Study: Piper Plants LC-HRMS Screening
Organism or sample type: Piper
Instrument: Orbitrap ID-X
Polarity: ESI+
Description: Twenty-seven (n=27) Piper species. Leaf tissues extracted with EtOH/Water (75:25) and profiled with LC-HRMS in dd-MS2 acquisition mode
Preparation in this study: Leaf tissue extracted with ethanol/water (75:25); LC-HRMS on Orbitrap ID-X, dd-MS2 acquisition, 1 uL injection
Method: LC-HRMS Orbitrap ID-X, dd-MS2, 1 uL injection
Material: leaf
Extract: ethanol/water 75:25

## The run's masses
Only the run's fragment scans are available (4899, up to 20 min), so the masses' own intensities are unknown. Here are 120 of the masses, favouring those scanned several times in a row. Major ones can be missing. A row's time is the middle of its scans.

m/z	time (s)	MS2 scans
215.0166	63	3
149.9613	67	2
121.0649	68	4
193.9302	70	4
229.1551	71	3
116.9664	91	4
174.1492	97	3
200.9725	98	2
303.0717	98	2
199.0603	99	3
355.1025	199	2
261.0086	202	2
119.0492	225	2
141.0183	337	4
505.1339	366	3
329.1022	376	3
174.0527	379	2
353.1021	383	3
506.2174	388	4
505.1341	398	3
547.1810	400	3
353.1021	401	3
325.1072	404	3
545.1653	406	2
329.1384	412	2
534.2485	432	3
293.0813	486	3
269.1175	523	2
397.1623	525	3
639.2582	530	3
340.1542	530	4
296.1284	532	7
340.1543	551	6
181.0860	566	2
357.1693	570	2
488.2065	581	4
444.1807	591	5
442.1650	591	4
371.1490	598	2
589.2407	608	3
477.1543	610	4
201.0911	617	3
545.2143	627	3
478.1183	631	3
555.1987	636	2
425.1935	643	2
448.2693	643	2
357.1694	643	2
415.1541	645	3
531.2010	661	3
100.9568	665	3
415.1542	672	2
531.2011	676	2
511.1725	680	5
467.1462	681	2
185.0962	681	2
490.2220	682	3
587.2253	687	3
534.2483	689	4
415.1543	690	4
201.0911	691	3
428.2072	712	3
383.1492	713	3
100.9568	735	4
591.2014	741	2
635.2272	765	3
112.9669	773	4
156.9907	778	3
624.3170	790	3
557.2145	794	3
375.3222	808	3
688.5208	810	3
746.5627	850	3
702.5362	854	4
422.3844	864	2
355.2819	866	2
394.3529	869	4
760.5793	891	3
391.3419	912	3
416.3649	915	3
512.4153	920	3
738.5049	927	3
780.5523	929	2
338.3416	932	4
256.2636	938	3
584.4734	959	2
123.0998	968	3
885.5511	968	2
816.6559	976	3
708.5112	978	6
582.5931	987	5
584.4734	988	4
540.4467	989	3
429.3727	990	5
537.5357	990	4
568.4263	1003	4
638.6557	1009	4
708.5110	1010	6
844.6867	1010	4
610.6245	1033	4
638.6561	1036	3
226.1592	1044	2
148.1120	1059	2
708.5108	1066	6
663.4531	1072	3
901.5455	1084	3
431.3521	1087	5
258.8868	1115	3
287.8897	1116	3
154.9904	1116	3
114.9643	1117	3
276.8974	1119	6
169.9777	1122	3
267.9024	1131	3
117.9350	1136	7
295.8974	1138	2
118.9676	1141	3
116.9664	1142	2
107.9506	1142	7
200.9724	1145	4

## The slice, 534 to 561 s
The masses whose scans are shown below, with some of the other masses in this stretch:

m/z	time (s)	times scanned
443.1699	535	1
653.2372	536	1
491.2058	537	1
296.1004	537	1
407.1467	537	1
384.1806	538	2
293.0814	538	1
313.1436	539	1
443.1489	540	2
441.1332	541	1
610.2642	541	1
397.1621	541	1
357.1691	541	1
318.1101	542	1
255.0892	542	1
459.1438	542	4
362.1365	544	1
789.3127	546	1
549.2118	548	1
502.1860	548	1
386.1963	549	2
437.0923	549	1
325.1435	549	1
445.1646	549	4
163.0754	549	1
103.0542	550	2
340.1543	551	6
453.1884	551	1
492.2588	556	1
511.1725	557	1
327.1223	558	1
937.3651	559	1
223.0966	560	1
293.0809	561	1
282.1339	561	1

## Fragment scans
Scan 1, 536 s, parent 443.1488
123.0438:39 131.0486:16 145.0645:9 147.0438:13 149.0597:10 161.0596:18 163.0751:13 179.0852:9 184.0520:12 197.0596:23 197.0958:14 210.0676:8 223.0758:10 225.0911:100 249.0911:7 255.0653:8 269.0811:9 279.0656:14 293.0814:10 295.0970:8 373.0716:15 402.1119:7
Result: Assigned ions: 225.0911 C15H13O2+, 197.0596 C13H9O2+, 123.0438 C7H7O2+. Ion formula probably C27H23O6+.
Possible structures for C27H22O6 [M+H]+ (probability): Mulberrofuran H, CC12C=C(c3c(O)cc(-c4cc5ccc(O)cc5o4)cc3O)CC(C1)c1ccc(O)cc1O2 (0.44); other (0.56)

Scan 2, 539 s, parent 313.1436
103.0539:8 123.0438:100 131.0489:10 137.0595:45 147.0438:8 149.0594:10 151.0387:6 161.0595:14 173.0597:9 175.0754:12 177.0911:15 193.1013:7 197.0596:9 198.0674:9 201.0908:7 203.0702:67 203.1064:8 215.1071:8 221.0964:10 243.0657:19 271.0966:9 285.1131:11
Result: Ion formula C19H21O4+; adduct and structure open.

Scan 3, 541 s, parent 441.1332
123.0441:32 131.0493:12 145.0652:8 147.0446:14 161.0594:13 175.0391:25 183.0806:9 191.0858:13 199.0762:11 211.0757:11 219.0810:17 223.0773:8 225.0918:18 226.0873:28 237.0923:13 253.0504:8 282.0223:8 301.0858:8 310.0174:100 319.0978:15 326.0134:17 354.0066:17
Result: Ion formula C27H21O6+; adduct and structure open. This ion alone may not settle the call.

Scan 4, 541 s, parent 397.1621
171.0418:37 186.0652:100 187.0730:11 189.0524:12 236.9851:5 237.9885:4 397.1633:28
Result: Assigned ions: 189.0524 C9H10NaO3+, 187.0730 C10H12NaO2+, 171.0418 C9H8NaO2+. Ion C21H26NaO6+, likely [M+Na]+ of C21H26O6; structure open.
Possible structures for C21H26O6 [M+Na]+ (probability): CC=Cc1ccc(OC(C)C(O)c2cc(O)c(OC)c(OC)c2)c(OC)c1 (0.10); CC=Cc1ccc(OC(C)C(O)c2cc(OC)c(O)c(OC)c2)c(OC)c1 (0.06); other (0.84)

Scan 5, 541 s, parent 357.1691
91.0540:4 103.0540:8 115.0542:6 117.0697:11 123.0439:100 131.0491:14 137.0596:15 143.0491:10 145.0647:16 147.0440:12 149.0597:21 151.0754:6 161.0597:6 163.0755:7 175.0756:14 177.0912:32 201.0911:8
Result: Assigned product ions: 177.0912 C11H13O2+, 149.0597 C9H9O2+, 123.0439 C7H7O2+. Ion formula C21H25O5+; adduct and structure open.

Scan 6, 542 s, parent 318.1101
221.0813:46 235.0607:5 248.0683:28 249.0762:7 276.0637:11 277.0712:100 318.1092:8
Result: Losses from the precursor: C3H6 to 276.0637. Ion C18H17NNaO3+, likely [M+Na]+ of C18H17NO3; structure open. This ion alone may not settle the call.

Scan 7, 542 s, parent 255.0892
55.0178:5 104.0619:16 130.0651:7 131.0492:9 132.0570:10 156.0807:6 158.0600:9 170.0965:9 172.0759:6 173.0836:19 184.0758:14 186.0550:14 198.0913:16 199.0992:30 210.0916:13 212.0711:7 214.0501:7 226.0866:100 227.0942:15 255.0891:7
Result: Reads as calcium adduct ion (CaC9H17N3O3+).

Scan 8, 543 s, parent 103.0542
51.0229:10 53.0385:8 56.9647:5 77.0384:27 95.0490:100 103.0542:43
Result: Peaks explained: 77.0384 C6H5+, 53.0385 C4H5+, 51.0229 C4H3+. Ion formula C8H7+; adduct and structure open. Much of the strong signal is not assigned to this ion.

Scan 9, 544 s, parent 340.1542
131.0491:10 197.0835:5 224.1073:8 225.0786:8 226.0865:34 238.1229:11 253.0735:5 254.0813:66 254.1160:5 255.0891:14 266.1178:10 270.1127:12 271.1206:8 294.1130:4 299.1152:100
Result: Fragment formulas: 270.1127 C16H16NO3+, 254.0813 C15H12NO3+, 238.1229 C16H16NO+, 226.0865 C14H12NO2+. Ion formula C20H22NO4+; adduct and structure open.

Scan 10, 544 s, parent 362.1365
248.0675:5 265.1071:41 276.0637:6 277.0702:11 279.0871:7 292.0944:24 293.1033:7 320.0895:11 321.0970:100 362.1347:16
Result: Losses from the precursor: C3H6 to 320.0895. Assigned ions: 320.0895 C17H15NNaO4+, 292.0944 C16H15NNaO3+. Ion formula probably C20H21NNaO4+.

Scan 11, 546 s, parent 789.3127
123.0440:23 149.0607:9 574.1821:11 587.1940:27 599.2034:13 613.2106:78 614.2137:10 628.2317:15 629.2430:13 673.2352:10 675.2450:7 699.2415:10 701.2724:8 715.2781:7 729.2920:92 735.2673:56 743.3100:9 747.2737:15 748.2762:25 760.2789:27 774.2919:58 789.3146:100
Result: Losses from the precursor: C2H4O2 to 729.2920. By mass alone: 123.0440 C7H7O2+. Formula: undetermined. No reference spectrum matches.

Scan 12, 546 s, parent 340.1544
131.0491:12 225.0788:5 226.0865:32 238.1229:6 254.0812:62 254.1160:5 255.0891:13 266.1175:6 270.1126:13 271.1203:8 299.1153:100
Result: Assigned product ions: 254.0812 C15H12NO3+, 226.0865 C14H12NO2+. Ion formula C20H22NO4+; adduct and structure open.

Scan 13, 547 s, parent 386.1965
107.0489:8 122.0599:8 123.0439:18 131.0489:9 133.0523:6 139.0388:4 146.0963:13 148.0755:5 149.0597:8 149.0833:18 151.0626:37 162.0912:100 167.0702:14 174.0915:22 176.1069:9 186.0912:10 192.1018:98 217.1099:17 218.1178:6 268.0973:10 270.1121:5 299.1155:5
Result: Assigned ions: 192.1018 C11H14NO2+, 174.0915 C11H12NO+, 162.0912 C10H12NO+. Ion formula C22H28NO5+; adduct and structure open.

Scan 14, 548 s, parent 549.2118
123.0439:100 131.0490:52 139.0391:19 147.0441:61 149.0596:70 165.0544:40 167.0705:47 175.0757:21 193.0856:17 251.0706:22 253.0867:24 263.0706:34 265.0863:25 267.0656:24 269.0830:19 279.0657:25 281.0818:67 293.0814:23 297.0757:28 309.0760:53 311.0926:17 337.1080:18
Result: By mass alone: 167.0705 C9H11O3+, 139.0391 C7H7O3+, 123.0439 C7H7O2+. Formula: undetermined. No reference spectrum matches.

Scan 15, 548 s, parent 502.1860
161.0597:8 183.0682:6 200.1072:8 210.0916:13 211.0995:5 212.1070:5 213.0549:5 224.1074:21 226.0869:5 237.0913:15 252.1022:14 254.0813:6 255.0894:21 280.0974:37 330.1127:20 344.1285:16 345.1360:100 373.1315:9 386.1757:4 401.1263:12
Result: Reads as calcium adduct ion (CaC17H38N2O10S+).

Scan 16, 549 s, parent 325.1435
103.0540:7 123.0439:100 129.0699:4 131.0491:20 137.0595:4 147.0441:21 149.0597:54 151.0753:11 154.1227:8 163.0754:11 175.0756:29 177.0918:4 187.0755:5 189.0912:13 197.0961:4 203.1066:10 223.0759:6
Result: Assigned product ions: 175.0756 C11H11O2+, 149.0597 C9H9O2+, 123.0439 C7H7O2+. Ion formula C20H21O4+; adduct and structure open.

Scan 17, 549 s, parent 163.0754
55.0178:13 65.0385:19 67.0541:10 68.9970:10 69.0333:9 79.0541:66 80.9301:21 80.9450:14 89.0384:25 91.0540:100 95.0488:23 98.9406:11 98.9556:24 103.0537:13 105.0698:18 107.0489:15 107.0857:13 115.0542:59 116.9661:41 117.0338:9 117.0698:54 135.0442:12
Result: Fragments: 115.0542 C9H7+, 91.0540 C7H7+, 79.0541 C6H7+. Ion formula C10H11O2+; adduct and structure open.

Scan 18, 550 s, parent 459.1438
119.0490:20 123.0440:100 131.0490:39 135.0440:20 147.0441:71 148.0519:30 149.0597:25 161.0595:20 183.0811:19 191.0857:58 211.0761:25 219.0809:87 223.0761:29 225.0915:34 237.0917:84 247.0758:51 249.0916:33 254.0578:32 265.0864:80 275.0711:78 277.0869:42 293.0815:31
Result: Peaks explained: 265.0864 C17H13O3+, 237.0917 C16H13O2+, 219.0809 C16H11O+, 123.0440 C7H7O2+. Ion formula C27H23O7+; adduct and structure open.

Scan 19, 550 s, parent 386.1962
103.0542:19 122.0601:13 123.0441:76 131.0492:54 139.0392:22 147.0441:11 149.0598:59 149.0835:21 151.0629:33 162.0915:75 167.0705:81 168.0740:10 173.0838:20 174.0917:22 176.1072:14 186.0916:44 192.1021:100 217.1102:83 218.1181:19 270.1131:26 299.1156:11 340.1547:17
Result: Assigned product ions: 192.1021 C11H14NO2+, 167.0705 C9H11O3+, 162.0915 C10H12NO+, 149.0598 C9H9O2+, 131.0492 C9H7O+, 123.0441 C7H7O2+. Ion formula C22H28NO5+; adduct and structure open.

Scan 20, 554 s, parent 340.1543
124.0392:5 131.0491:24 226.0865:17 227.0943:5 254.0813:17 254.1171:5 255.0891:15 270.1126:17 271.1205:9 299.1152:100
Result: Assigned product ions: 270.1126 C16H16NO3+, 254.0813 C15H12NO3+, 226.0865 C14H12NO2+, 131.0491 C9H7O+. Ion formula C20H22NO4+; adduct and structure open.

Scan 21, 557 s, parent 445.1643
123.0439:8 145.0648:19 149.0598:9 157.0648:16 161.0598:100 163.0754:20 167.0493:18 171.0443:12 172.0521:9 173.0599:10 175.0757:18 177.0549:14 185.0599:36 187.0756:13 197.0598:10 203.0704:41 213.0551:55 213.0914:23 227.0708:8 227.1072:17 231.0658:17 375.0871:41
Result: Ion C27H25O6+, likely [M+H]+ of C27H24O6; structure open. A better scan would help confirm this.

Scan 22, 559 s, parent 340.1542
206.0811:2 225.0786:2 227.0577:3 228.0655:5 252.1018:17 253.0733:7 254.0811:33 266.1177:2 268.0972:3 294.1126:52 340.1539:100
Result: Ion formula C20H22NO4+; adduct and structure open.

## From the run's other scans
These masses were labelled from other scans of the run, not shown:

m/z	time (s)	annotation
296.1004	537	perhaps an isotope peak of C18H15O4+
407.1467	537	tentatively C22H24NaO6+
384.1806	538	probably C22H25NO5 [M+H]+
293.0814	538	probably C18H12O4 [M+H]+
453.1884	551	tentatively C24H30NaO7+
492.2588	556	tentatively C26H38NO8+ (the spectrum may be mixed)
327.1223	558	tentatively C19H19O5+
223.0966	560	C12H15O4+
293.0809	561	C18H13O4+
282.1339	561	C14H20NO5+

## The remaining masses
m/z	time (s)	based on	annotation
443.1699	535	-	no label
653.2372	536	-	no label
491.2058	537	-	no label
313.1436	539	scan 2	C19H21O4+
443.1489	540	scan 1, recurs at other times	tentatively C27H23O6+ (perhaps background, or a peak's tail)
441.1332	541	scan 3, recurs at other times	probably C27H21O6+ (perhaps background, or a peak's tail)
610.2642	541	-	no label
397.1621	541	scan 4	probably C21H26O6 [M+Na]+
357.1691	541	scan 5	C21H25O5+
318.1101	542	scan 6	probably C18H17NO3 [M+Na]+
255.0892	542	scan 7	probably a calcium adduct ion
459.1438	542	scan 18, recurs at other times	C27H23O7+ (perhaps background, or a peak's tail)
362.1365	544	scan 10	tentatively C20H21NNaO4+
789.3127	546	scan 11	no label
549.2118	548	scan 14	no label
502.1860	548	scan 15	probably a calcium adduct ion
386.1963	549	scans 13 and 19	C22H28NO5+
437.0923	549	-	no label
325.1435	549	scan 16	C20H21O4+
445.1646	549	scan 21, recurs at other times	probably C27H24O6 [M+H]+ (perhaps background, or a peak's tail)
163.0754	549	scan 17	C10H11O2+
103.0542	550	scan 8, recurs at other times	probably C8H7+ (the spectrum may be mixed) (perhaps background, or a peak's tail)
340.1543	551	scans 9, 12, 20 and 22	C20H22NO4+
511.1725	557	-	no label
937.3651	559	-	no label